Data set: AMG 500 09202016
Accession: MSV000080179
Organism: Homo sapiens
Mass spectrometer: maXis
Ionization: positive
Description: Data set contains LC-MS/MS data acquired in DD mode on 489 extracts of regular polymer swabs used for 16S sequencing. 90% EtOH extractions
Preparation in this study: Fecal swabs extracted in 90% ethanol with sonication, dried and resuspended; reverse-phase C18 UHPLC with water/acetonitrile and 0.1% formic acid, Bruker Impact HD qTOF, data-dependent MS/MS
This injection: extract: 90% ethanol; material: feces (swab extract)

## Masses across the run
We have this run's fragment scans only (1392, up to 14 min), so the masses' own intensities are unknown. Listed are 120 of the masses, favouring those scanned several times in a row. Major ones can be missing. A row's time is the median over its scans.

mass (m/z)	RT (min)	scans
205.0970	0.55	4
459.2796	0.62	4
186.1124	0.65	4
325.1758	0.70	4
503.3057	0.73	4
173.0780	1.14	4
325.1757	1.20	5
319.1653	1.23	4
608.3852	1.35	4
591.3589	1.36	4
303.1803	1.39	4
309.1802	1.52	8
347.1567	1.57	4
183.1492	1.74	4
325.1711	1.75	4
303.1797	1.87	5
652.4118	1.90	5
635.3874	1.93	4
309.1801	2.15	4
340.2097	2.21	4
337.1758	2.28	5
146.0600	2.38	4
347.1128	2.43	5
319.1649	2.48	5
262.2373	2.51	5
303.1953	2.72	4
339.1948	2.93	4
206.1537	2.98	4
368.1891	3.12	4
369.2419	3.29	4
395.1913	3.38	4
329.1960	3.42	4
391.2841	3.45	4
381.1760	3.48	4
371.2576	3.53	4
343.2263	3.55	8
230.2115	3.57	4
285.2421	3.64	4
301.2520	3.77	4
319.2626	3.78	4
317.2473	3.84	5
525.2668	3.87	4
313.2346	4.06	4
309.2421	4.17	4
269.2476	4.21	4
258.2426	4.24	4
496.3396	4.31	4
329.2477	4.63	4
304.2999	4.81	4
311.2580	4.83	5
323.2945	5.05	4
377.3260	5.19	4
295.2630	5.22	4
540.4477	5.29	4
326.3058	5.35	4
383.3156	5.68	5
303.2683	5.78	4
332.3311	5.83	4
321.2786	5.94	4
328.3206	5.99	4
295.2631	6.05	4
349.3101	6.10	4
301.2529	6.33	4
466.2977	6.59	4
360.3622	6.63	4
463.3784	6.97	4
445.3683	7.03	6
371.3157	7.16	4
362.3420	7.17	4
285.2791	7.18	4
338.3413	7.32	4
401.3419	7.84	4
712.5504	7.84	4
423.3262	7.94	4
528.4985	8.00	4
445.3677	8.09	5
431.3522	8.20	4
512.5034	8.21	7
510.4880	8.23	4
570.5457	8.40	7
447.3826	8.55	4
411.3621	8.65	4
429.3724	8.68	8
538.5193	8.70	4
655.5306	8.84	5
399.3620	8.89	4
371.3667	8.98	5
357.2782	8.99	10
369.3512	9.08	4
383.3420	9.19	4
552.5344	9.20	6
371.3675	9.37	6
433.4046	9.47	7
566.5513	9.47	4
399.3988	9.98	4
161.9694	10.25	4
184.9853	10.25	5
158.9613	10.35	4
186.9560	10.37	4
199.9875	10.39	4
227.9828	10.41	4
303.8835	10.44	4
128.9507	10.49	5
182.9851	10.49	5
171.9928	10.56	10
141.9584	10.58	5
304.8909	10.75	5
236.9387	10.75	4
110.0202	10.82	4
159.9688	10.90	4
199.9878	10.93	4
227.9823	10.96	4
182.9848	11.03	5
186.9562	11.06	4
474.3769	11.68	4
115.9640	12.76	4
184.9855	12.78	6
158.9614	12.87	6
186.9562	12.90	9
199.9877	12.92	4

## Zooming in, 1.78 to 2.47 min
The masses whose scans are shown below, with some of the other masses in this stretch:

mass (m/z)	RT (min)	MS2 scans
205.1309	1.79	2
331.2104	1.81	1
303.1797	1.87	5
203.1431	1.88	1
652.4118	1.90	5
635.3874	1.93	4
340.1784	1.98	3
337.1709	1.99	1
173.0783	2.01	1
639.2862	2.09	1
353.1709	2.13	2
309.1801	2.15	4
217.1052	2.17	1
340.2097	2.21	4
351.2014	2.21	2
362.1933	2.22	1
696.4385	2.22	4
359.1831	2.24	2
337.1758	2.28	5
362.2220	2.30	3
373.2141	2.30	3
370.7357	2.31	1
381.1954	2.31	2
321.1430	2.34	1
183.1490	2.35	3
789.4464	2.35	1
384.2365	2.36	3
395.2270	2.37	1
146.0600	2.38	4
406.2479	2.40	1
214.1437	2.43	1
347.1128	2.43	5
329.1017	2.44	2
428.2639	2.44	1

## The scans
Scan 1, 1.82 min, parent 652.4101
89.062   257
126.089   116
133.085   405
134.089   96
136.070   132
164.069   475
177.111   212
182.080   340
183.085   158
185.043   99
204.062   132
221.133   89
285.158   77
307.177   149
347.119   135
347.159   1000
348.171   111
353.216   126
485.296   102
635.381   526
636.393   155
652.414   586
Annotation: Ion formula C28H62NO15+; adduct and structure open. A better scan would help confirm this.

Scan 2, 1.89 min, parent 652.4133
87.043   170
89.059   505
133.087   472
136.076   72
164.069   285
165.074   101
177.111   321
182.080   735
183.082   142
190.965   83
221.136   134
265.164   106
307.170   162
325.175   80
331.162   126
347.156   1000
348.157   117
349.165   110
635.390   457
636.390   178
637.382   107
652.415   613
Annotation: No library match. Formula: undetermined. Fragments with one fitting formula: 89.059 C4H9O2+, 87.043 C4H7O2+.

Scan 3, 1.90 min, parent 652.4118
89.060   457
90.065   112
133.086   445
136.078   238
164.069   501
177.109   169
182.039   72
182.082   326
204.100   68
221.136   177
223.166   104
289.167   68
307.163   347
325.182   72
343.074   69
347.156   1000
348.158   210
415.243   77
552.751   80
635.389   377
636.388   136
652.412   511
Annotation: Best ion formula, uncertain: C28H62NO15+. A better scan would help confirm this.
Annotated peaks: m/z 652.412 C28H62NO15+ (precursor); m/z 347.156 C15H25NO8+•; m/z 164.069 C9H10NO2+; m/z 133.086 C6H13O3+; m/z 89.060 C4H9O2+

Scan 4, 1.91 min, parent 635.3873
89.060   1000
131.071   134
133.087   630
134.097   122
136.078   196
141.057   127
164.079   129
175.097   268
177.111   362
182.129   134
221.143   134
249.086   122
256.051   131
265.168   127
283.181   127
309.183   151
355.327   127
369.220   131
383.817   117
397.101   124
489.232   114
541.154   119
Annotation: Best ion formula, uncertain: C28H59O15+. A better scan would help confirm this.

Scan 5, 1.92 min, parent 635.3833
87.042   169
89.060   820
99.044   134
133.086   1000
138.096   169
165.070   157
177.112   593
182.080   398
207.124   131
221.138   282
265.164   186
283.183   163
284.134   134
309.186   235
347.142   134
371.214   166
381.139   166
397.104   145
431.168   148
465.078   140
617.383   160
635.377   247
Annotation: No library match. Formula: undetermined. Fragments with one fitting formula: 165.070 C13H9+, 133.086 C6H13O3+, 99.044 C5H7O2+, 89.060 C4H9O2+.

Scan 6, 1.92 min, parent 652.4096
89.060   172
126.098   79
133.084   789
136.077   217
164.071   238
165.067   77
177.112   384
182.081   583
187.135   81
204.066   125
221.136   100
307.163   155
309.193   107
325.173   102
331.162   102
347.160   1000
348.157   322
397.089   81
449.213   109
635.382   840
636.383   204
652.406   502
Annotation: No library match. Formula: undetermined. Precursor loses NH3 to 635.382. Fragments with one fitting formula: 89.060 C4H9O2+.

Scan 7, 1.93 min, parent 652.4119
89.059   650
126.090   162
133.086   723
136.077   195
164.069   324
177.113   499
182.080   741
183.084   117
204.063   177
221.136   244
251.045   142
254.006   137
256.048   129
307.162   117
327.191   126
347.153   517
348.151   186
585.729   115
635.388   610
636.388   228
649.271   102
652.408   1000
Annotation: Ion formula C28H62NO15+; adduct and structure open. A better scan would help confirm this.

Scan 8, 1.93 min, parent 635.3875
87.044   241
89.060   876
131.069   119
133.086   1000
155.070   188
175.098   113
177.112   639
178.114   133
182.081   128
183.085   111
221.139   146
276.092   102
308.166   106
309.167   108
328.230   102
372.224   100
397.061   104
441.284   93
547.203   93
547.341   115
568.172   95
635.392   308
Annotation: Likely HO-PEG14-OH, OCCOCCOCCOCCOCCOCCOCCOCCOCCOCCOCCOCCOCCOCCO (C28H58O15, [M+H]+). Class: Organooxygen compounds. A better scan would help confirm this.
Possible structures for C28H58O15 [M+H]+ (probability): HO-PEG14-OH, OCCOCCOCCOCCOCCOCCOCCOCCOCCOCCOCCOCCOCCOCCO 0.74; something else 0.26
Annotated peaks: m/z 177.112 C8H17O4+ from *CCOCCOCCOCCO; m/z 155.070 C8H11O3+; m/z 133.086 C6H13O3+ from *CCOCCOCCO; m/z 131.069 C6H11O3+; m/z 89.060 C4H9O2+ from *CCOCCO; m/z 87.044 C4H7O2+

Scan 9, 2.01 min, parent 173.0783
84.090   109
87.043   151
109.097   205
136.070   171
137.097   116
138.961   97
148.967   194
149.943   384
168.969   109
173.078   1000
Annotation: Ion formula C6H14NaO4+; adduct and structure open. Another ion of the same compound would help confirm this.

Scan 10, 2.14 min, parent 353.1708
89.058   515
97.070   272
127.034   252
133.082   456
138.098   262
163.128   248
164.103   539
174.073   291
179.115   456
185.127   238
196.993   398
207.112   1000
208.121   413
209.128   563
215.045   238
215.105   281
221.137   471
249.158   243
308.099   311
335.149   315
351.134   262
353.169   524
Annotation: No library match. Formula: undetermined. Precursor loses C6H10O4 to 207.112.

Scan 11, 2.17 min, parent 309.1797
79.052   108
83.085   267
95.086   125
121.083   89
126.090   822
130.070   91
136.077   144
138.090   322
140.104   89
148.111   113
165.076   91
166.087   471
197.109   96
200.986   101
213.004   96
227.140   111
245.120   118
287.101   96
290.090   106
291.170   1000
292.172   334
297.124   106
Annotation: Ion formula C16H25N2O4+; adduct and structure open. A better scan would help confirm this.

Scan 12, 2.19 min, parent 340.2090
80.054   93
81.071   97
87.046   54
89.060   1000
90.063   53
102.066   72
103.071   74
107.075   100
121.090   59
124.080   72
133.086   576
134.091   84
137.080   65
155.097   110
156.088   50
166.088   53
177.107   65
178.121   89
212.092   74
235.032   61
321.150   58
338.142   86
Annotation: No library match. Formula: undetermined. Fragments with one fitting formula: 133.086 C6H13O3+, 102.066 C3H8N3O+, 89.060 C4H9O2+.

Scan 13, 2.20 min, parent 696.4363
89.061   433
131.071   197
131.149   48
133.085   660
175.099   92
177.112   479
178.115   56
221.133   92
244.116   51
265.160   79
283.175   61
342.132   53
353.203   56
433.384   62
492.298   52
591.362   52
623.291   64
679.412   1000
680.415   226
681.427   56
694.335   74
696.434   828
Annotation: [M+NH4]+ of C30H62O16; a weak lead is HO-PEG15-OH, OCCOCCOCCOCCOCCOCCOCCOCCOCCOCCOCCOCCOCCOCCOCCO or something close to it. A better scan would help confirm this.
Possible structures for C30H62O16 [M+NH4]+ (probability): HO-PEG15-OH, OCCOCCOCCOCCOCCOCCOCCOCCOCCOCCOCCOCCOCCOCCOCCO 0.31; something else 0.69
Annotated peaks: m/z 696.434 C30H66NO16+ (precursor); m/z 679.412 C30H63O16+ (loss of NH3); m/z 342.132 C19H20NO5+; m/z 283.175 C12H27O7+; m/z 221.133 C17H17+; m/z 177.112 C8H17O4+; m/z 131.071 C6H11O3+

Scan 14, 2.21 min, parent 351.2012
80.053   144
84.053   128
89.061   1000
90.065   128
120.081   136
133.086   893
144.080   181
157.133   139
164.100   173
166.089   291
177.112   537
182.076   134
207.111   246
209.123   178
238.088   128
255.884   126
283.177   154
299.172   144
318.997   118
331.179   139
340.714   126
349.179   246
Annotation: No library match. Formula: undetermined. Fragments with one fitting formula: 133.086 C6H13O3+, 120.081 C8H10N+.

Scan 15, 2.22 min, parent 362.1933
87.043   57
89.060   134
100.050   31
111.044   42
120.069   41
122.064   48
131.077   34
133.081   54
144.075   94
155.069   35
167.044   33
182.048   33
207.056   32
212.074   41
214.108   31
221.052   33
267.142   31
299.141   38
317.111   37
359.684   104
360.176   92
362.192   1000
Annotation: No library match. Formula: undetermined. Fragments with one fitting formula: 111.044 C6H7O2+, 100.050 C3H6N3O+, 89.060 C4H9O2+, 87.043 C4H7O2+.

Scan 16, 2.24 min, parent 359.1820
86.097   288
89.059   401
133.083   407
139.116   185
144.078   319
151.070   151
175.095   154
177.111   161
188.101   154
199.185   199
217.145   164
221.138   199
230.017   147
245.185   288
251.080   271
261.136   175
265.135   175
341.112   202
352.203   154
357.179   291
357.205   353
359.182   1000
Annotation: Best ion formula, uncertain: C16H27N2O7+. The call may need more than this one scan.

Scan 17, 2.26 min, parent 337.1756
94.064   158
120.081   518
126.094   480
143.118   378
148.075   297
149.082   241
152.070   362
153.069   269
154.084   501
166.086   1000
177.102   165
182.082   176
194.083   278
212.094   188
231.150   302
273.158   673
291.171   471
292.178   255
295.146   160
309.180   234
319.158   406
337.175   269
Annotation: Likely formula C17H24N2O5 ([M+H]+, ion C17H25N2O5+).
Annotated peaks: m/z 337.175 C17H25N2O5+ (precursor); m/z 309.180 C16H25N2O4+ (loss of CO); m/z 292.178 C16H24N2O3+•; m/z 291.171 C16H23N2O3+ (loss of CH2O2); m/z 231.150 C14H19N2O+ (loss of C3H6O4); m/z 177.102 C10H13N2O+ (loss of C7H12O4); m/z 166.086 C9H12NO2+ (loss of C8H13NO3); m/z 153.069 C12H9+; m/z 152.070 C8H10NO2+ (loss of C9H15NO3); m/z 148.075 C9H10NO+ (loss of C8H15NO4); m/z 143.118 C7H15N2O+ (loss of C10H10O4); m/z 120.081 C8H10N+

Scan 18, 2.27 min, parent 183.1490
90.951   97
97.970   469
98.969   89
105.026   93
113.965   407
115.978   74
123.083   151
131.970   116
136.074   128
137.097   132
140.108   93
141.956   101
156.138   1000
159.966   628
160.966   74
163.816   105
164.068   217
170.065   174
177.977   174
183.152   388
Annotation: Likely formula C10H18N2O ([M+H]+, ion C10H19N2O+). Some main peaks are unassigned, so the spectrum may be mixed.

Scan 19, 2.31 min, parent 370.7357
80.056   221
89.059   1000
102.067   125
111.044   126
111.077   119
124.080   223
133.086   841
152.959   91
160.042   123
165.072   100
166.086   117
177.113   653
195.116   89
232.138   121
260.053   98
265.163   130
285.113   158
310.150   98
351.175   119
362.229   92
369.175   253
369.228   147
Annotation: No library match. Formula: undetermined. Fragments with one fitting formula: 133.086 C6H13O3+, 111.044 C6H7O2+, 89.059 C4H9O2+.

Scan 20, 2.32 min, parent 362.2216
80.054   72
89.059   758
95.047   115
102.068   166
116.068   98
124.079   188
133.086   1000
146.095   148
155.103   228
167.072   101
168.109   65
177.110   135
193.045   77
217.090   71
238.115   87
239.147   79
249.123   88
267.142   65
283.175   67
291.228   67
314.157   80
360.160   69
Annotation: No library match. Formula: undetermined. Fragments with one fitting formula: 133.086 C6H13O3+, 89.059 C4H9O2+.

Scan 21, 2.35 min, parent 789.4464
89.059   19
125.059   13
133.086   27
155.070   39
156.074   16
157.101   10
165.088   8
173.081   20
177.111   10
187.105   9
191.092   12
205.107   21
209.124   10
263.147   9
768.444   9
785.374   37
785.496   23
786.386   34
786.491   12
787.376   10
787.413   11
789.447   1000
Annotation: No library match. Formula: undetermined. Fragments with one fitting formula: 157.101 C12H13+, 155.070 C8H11O3+, 133.086 C6H13O3+, 89.059 C4H9O2+.

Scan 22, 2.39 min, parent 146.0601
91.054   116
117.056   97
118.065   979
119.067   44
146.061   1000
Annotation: Ion formula C9H8NO+; adduct and structure open.
Annotated peaks: m/z 146.061 C9H8NO+ (precursor); m/z 118.065 C8H8N+ (loss of CO); m/z 91.054 C7H7+ (loss of C2HNO)

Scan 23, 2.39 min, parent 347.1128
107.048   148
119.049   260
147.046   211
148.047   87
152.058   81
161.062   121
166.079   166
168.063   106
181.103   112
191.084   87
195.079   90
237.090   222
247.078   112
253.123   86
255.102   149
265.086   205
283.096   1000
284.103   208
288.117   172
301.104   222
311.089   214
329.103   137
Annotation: Ion formula C18H19O7+; adduct and structure open.
Possible structures for C18H18O7 [M+H]+ (probability): Icacenone, O=C1CC2C(CC3OC(=O)C4C3C23COC4(O)C(O)C3)c2occc21 0.15; something else 0.85
Annotated peaks: m/z 283.096 C17H15O4+ (loss of CH2O2 + H2O); m/z 265.086 C17H13O3+; m/z 237.090 C16H13O2+ (loss of C2H6O5); m/z 119.049 C8H7O+; m/z 107.048 C7H7O+

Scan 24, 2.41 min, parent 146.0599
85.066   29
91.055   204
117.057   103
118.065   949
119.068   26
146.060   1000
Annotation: Ion formula C9H8NO+; adduct and structure open.
Annotated peaks: m/z 146.060 C9H8NO+ (precursor); m/z 118.065 C8H8N+ (loss of CO); m/z 117.057 C8H7N+•; m/z 91.055 C7H7+ (loss of C2HNO)

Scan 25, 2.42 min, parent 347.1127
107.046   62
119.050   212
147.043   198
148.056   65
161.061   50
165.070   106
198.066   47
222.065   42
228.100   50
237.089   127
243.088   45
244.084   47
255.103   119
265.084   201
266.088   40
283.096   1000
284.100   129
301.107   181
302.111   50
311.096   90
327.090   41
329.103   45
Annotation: Ion formula C18H19O7+; adduct and structure open. Another ion of the same compound would help confirm this.
Annotated peaks: m/z 329.103 C18H17O6+ (loss of H2O); m/z 301.107 C17H17O5+ (loss of CH2O2); m/z 283.096 C17H15O4+ (loss of CH2O2 + H2O); m/z 165.070 C13H9+ (loss of C5H10O7); m/z 147.043 C9H7O2+

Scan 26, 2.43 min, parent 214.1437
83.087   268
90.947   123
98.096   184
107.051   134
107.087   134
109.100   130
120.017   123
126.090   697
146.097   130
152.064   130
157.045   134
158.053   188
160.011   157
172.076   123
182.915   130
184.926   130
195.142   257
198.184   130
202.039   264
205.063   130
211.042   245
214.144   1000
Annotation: Best ion formula, uncertain: C11H20NO3+. Some main peaks are unassigned, so the spectrum may be mixed.

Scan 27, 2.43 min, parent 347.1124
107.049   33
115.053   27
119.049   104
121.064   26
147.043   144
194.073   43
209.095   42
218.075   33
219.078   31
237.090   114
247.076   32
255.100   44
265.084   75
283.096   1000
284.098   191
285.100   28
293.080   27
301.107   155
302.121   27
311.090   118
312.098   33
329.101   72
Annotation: Likely formula C18H18O7 ([M+H]+, ion C18H19O7+).
Possible structures for C18H18O7 [M+H]+ (probability): Icacenone, O=C1CC2C(CC3OC(=O)C4C3C23COC4(O)C(O)C3)c2occc21 0.10; something else 0.90
Annotated peaks: m/z 329.101 C18H17O6+ (loss of H2O); m/z 311.090 C18H15O5+ (loss of 2 H2O); m/z 301.107 C17H17O5+ (loss of CH2O2); m/z 283.096 C17H15O4+ (loss of CH2O2 + H2O); m/z 237.090 C16H13O2+ (loss of C2H6O5); m/z 147.043 C9H7O2+; m/z 119.049 C8H7O+

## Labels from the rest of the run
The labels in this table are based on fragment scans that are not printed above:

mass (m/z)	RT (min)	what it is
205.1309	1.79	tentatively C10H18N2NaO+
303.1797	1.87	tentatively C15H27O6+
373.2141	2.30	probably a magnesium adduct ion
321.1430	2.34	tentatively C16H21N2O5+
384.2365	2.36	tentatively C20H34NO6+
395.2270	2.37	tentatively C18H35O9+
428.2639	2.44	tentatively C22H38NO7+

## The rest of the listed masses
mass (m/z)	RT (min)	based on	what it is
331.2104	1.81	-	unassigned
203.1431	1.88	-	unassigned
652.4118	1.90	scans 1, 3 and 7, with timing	probably [M+NH4]+ of the molecule that gives 635.3874 (likely HO-PEG14-OH), usually a lab contaminant
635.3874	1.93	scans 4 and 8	likely HO-PEG14-OH, C28H58O15 [M+H]+, usually a lab contaminant
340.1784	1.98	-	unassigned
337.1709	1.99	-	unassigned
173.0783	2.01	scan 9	probably C6H14NaO4+
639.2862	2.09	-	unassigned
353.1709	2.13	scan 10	unassigned
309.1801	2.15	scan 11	probably C16H25N2O4+
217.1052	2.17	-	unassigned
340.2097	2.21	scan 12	unassigned
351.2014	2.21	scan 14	unassigned
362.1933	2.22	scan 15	unassigned
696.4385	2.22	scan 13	tentatively HO-PEG15-OH or an isomer, C30H62O16 [M+NH4]+, usually a lab contaminant
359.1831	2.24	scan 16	tentatively C16H27N2O7+
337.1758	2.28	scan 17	probably C17H24N2O5 [M+H]+
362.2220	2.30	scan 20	unassigned
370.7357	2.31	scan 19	unassigned
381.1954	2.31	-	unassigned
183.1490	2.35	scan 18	probably C10H18N2O [M+H]+ (the spectrum may be mixed)
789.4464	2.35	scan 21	unassigned
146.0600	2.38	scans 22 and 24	C9H8NO+
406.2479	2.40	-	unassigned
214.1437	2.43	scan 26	tentatively C11H20NO3+ (the spectrum may be mixed)
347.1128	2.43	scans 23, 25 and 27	probably C18H18O7 [M+H]+
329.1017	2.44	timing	probably [M+H-H2O]+ of the molecule that gives 347.1128 (C18H18O7)

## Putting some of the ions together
- At 1.93 min, 2 masses probably come from one molecule, likely HO-PEG14-OH (C28H58O15), usually a lab contaminant: 635.3874 [M+H]+ and 652.4118 [M+NH4]+.
- At 2.43 min, 2 masses probably come from one molecule, C18H18O7: 347.1128 [M+H]+ and 329.1017 [M+H-H2O]+.